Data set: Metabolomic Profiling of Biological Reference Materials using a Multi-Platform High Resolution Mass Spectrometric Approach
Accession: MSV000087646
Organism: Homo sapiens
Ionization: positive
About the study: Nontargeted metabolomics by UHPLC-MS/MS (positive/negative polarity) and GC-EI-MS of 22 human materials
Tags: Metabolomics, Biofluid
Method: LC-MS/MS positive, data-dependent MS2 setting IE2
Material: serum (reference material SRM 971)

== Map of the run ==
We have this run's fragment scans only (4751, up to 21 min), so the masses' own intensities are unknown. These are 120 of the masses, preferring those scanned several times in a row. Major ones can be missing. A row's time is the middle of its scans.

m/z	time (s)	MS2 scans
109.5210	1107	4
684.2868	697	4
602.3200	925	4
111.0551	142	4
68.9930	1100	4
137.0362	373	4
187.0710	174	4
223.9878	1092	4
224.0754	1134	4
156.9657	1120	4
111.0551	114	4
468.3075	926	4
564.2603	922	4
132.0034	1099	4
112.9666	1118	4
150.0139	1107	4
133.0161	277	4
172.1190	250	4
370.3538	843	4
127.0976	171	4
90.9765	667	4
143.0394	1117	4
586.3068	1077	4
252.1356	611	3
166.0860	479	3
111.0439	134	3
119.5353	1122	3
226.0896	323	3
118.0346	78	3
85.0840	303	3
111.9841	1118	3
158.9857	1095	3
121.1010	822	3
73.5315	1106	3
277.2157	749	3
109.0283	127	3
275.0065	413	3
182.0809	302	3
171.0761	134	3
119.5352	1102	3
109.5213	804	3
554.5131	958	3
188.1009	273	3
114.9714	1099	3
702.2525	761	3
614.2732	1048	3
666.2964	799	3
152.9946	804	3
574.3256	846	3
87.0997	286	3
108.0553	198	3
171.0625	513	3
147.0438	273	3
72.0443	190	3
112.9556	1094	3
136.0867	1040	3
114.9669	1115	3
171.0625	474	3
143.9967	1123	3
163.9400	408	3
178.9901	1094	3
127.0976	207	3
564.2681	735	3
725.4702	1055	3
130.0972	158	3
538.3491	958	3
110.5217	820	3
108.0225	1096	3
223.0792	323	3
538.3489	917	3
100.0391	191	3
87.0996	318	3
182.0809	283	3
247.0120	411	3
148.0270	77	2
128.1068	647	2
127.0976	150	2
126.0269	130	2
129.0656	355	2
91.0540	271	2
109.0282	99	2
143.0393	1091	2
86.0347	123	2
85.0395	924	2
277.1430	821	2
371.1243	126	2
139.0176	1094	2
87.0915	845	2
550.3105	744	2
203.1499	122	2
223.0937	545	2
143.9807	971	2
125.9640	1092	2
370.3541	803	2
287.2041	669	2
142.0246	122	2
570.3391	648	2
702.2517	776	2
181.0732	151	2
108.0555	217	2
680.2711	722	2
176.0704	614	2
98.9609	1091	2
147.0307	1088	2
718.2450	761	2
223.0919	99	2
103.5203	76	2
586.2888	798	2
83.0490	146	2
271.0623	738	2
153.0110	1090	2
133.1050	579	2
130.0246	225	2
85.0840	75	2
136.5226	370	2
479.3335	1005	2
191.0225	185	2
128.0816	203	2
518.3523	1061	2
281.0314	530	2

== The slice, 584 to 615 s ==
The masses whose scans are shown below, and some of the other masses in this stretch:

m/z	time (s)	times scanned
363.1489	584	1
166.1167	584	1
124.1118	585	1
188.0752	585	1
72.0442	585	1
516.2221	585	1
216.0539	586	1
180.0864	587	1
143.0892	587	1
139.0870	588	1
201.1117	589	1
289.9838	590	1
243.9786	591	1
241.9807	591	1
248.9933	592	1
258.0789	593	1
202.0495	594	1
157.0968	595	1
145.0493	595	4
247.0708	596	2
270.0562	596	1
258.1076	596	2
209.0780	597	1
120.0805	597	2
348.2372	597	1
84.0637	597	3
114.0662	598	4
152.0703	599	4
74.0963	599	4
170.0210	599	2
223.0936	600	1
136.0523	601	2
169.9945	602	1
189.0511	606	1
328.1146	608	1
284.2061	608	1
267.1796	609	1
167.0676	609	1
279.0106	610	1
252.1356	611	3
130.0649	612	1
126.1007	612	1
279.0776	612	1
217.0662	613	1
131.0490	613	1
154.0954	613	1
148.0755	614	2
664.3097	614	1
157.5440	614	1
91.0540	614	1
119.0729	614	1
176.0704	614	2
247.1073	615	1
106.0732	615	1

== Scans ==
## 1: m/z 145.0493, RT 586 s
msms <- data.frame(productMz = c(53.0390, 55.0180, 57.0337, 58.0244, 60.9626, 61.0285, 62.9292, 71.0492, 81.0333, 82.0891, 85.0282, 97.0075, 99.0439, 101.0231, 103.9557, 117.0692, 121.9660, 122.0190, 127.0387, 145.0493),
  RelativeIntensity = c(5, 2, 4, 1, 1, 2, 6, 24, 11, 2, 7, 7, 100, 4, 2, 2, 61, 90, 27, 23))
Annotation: Composition C6H9O4+; not identified further.
Assigned peaks: 145.0493: C6H9O4+ precursor; 127.0387: C6H7O3+; 99.0439: C5H7O2+; 85.0282: C4H5O2+; 81.0333: C5H5O+; 71.0492: C4H7O+; 53.0390: C4H5+

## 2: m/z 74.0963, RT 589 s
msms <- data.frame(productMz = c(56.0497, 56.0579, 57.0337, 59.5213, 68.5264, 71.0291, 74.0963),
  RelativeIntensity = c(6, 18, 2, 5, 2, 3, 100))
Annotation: Ion formula probably C4H12N+.

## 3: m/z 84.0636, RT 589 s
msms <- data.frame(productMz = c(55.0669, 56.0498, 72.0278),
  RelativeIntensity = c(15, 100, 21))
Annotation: Likely formula C4H6N2 ([M+H]+, ion C4H7N2+). What was isolated is the M+1 isotope of that ion.

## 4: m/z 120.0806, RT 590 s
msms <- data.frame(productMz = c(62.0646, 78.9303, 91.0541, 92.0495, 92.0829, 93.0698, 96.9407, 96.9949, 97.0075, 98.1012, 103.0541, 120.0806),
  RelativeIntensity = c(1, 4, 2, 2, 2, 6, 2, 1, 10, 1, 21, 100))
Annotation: Composition C8H10N+; not identified further.
Assigned peaks: 120.0806: C8H10N+ precursor; 103.0541: C8H7+; 93.0698: C7H9+; 92.0495: C6H6N+; 91.0541: C7H7+

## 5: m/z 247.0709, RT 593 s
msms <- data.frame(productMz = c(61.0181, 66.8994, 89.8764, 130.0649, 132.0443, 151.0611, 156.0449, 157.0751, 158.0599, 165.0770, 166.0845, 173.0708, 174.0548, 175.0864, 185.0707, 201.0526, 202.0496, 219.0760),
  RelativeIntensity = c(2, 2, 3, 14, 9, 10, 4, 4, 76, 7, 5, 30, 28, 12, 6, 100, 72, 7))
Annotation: Likely formula C12H10N2O4 ([M+H]+, ion C12H11N2O4+).
Assigned peaks: 219.0760: C11H11N2O3+; 202.0496: C11H8NO3+; 185.0707: C11H9N2O+; 175.0864: C10H11N2O+; 174.0548: C10H8NO2+; 173.0708: C10H9N2O+; 158.0599: C10H8NO+; 132.0443: C8H6NO+; 130.0649: C9H8N+
Possible structures for C12H10N2O4 [M+H]+ (probability): O=C1NC2(C(=O)O)CCC(=O)N2c2ccccc21: 0.15; other: 0.85

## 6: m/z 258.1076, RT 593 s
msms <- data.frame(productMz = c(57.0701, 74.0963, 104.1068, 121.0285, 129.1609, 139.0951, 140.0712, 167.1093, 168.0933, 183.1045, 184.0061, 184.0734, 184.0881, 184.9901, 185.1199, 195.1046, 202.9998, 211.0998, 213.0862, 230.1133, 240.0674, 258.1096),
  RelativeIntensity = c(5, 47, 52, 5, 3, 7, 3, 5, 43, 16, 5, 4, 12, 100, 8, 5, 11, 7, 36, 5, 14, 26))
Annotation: Precursor loses CH3NO to 213.0862. Low-mass fragments fit 104.1068 C5H14NO+, 74.0963 C4H12N+. No formula scored well. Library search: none.

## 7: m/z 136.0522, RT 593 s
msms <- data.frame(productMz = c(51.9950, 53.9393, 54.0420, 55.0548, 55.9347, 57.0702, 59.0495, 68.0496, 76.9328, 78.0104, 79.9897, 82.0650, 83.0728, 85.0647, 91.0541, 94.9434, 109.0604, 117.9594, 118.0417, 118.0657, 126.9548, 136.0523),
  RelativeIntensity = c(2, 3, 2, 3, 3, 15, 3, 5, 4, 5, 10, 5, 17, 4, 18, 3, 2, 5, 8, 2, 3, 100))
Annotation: Precursor loses H2O to 118.0417, C4H8 to 79.9897. Low-mass fragments fit 91.0541 C7H7+, 85.0647 C5H9O+, 68.0496 C4H6N+, 59.0495 C3H7O+, 57.0702 C4H9+. No formula scored well. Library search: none.

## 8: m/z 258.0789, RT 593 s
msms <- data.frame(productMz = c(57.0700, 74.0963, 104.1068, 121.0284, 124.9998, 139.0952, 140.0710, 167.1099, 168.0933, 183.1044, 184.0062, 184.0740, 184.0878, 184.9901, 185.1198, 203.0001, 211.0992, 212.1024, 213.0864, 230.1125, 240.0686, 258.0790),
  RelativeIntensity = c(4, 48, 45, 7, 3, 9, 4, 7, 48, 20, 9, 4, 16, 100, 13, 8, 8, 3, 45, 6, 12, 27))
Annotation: Likely formula C11H15NO4S ([M+H]+, ion C11H16NO4S+).

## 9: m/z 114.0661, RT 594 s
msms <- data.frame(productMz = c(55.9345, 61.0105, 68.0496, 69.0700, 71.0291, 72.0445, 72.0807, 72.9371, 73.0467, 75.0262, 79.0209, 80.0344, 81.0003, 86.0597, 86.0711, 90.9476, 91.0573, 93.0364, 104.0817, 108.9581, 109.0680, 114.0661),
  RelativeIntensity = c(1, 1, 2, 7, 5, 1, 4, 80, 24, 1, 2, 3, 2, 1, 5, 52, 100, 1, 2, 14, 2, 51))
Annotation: Ion formula probably C4H8N3O+. This spectrum alone may not be enough to confirm it. Some main peaks are unassigned, so the spectrum may be mixed.

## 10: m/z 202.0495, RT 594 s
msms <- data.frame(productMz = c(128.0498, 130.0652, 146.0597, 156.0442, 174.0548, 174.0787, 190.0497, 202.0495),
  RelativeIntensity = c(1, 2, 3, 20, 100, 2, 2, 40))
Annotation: Composition C11H8NO3+; not identified further.
Assigned peaks: 202.0495: C11H8NO3+ precursor; 174.0548: C10H8NO2+; 156.0442: C10H6NO+

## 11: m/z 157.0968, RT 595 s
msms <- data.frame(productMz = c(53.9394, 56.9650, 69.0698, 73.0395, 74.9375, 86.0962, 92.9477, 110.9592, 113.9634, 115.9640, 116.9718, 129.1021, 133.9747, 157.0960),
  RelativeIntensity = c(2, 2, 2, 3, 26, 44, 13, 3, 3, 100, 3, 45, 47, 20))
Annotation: Likely formula C7H12N2O2 ([M+H]+, ion C7H13N2O2+). Some main peaks are unassigned, so the spectrum may be mixed.

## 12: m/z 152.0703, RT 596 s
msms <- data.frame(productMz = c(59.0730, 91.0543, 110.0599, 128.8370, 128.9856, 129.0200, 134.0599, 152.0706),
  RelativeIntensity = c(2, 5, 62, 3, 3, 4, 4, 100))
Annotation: Composition C8H10NO2+; not identified further.
Assigned peaks: 152.0706: C8H10NO2+ precursor; 134.0599: C8H8NO+; 110.0599: C6H8NO+; 91.0543: C7H7+

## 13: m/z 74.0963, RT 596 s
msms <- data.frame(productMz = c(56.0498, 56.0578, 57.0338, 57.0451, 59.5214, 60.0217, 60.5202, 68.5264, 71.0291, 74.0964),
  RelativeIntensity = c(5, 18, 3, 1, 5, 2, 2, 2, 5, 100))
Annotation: Ion formula probably C4H12N+.

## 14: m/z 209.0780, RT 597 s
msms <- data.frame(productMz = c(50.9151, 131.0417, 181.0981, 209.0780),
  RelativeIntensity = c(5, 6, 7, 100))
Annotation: Composition C9H14NaO4+; not identified further. This ion alone may not settle the call.

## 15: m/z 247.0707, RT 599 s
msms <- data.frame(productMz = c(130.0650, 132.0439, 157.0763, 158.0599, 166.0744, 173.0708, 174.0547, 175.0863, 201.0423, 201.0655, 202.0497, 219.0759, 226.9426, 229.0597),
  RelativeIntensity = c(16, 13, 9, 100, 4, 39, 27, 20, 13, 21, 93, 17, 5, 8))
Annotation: Likely formula C12H10N2O4 ([M+H]+, ion C12H11N2O4+).
Assigned peaks: 229.0597: C12H9N2O3+; 219.0759: C11H11N2O3+; 202.0497: C11H8NO3+; 201.0655: C11H9N2O2+; 201.0423: C11H7NO3+•; 175.0863: C10H11N2O+; 174.0547: C10H8NO2+; 173.0708: C10H9N2O+; 158.0599: C10H8NO+; 157.0763: C10H9N2+; 132.0439: C8H6NO+; 130.0650: C9H8N+
Possible structures for C12H10N2O4 [M+H]+ (probability): O=C1NC2(C(=O)O)CCC(=O)N2c2ccccc21: 0.15; other: 0.85

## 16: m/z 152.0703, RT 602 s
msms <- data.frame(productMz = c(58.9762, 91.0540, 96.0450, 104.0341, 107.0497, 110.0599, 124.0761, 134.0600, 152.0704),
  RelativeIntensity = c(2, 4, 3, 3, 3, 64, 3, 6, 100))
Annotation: Composition C8H10NO2+; not identified further.
Assigned peaks: 152.0704: C8H10NO2+ precursor; 134.0600: C8H8NO+; 110.0599: C6H8NO+; 107.0497: C7H7O+; 96.0450: C5H6NO+; 91.0540: C7H7+

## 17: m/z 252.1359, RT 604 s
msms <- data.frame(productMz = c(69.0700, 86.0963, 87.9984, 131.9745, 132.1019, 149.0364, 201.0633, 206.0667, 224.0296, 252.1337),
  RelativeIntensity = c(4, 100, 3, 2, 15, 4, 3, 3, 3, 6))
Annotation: Low-mass fragments fit 132.1019 C6H14NO2+, 86.0963 C5H12N+. Candidate ion formulas, none certain: C10H23NO4P+, score 0.16. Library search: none.

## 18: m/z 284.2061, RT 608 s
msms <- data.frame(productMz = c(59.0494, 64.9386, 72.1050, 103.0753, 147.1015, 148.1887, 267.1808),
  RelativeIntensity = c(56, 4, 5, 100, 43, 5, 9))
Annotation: Likely 2,5,8,11,14,17-Hexaoxaoctadecane, COCCOCCOCCOCCOCCOC (C12H26O6, [M+NH4]+). Class: Organooxygen compounds.
Assigned peaks: 267.1808: C12H27O6+; 147.1015: C7H15O3+ (*CCOCCOCCOC); 103.0753: C5H11O2+ (*CCOCCOC); 59.0494: C3H7O+
Possible structures for C12H26O6 [M+NH4]+ (probability): 2,5,8,11,14,17-Hexaoxaoctadecane, COCCOCCOCCOCCOCCOC: 0.85; other: 0.15

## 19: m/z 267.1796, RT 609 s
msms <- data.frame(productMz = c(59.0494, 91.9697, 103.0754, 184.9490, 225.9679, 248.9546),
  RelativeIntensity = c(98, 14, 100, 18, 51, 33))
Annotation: Appears at about the same time as scan 18, and together they fit one molecule, C12H26O6, as [M+NH4]+ there and [M+H]+ here. Tentatively 2,5,8,11,14,17-Hexaoxaoctadecane, COCCOCCOCCOCCOCCOC (C12H26O6, [M+H]+). Class: Organooxygen compounds.
Assigned peaks: 103.0754: C5H11O2+; 59.0494: C3H7O+
Possible structures for C12H26O6 [M+H]+ (probability): 2,5,8,11,14,17-Hexaoxaoctadecane, COCCOCCOCCOCCOCCOC: 0.59; other: 0.41

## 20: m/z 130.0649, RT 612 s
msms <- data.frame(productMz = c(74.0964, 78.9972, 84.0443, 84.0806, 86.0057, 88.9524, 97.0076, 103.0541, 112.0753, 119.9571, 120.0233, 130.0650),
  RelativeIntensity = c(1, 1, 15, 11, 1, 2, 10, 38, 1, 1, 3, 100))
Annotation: Composition C9H8N+; not identified further.
Assigned peaks: 130.0650: C9H8N+ precursor; 103.0541: C8H7+

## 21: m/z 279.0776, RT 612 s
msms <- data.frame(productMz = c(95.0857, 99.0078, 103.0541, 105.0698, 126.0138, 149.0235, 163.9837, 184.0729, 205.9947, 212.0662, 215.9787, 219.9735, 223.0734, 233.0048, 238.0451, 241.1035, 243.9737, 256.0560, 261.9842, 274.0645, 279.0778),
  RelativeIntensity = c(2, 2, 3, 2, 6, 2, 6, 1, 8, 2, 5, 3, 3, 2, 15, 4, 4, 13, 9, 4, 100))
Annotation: Low-mass fragments fit 105.0698 C8H9+, 103.0541 C8H7+, 99.0078 C4H3O3+, 95.0857 C7H11+. No formula scored well. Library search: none.

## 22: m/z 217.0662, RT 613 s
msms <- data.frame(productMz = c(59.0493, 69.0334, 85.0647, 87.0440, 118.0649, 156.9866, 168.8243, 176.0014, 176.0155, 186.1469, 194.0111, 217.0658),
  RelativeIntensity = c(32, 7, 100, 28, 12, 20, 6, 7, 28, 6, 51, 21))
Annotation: Low-mass fragments fit 85.0647 C5H9O+, 59.0493 C3H7O+. No formula scored well. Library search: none.

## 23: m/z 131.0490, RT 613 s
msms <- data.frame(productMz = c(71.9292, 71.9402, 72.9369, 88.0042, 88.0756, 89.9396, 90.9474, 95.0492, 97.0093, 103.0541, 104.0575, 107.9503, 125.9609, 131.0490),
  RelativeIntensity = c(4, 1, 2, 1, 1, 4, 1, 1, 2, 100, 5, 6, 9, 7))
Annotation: [M+H-H2O]+ of Cinnamic acid (C9H8O2); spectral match. O=C(O)C=Cc1ccccc1. Class: Phenylpropanoids and polyketides > Cinnamic acids and derivatives.
Assigned peaks: 131.0490: C9H7O+ precursor; 103.0541: C8H7+

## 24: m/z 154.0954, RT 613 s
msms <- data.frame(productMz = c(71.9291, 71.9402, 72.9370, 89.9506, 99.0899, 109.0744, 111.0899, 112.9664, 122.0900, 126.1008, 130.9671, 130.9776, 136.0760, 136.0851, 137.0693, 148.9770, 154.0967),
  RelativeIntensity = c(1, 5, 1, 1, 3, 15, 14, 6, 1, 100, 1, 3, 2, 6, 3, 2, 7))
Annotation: Precursor loses CO to 126.1008, HNCO to 111.0899, CH3NO to 109.0744. No formula scored well. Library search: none.

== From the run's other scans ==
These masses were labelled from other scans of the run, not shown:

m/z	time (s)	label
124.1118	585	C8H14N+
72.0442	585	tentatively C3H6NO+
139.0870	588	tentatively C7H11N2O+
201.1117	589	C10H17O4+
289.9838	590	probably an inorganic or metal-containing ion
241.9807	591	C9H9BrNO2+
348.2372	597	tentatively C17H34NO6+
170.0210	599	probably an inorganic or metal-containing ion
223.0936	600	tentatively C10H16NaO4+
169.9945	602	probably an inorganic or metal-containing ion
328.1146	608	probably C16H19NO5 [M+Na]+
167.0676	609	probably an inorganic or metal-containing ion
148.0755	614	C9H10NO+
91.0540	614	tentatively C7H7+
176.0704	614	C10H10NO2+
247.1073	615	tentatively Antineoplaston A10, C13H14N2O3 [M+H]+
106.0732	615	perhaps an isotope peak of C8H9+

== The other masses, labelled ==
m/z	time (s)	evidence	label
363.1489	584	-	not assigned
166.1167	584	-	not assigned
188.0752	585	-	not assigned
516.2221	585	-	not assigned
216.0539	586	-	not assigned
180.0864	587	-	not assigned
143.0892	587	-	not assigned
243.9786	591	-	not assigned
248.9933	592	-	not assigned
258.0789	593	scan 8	probably C11H15NO4S [M+H]+
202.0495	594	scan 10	C11H8NO3+
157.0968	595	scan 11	probably C7H12N2O2 [M+H]+ (the spectrum may be mixed)
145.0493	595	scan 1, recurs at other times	C6H9O4+ (perhaps background, or a peak's tail)
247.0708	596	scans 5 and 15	probably C12H10N2O4 [M+H]+
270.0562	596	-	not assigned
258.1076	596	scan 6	not assigned
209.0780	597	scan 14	probably C9H14NaO4+
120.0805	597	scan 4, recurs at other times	C8H10N+ (perhaps background, or a peak's tail)
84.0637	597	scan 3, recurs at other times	perhaps an isotope peak of C4H7N2+ (perhaps background, or a peak's tail)
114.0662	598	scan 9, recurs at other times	tentatively C4H8N3O+ (the spectrum may be mixed) (perhaps background, or a peak's tail)
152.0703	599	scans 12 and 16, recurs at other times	C8H10NO2+ (perhaps background, or a peak's tail)
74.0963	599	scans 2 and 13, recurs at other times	tentatively C4H12N+ (perhaps background, or a peak's tail)
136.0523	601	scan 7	not assigned
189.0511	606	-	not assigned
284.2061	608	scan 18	likely 2,5,8,11,14,17-Hexaoxaoctadecane, C12H26O6 [M+NH4]+, usually a lab contaminant
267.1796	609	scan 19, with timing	probably [M+H]+ of the molecule that gives 284.2061 (likely 2,5,8,11,14,17-Hexaoxaoctadecane), usually a lab contaminant
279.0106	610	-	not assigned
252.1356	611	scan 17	not assigned
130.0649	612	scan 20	C9H8N+
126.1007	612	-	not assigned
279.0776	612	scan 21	not assigned
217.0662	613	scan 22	not assigned
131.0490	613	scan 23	putatively Cinnamic acid, C9H8O2 [M+H-H2O]+
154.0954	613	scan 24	not assigned
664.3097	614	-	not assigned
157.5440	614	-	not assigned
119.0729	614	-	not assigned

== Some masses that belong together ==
- At 608 s, 2 masses probably come from one molecule, likely 2,5,8,11,14,17-Hexaoxaoctadecane (C12H26O6), usually a lab contaminant: 284.2061 [M+NH4]+ and 267.1796 [M+H]+.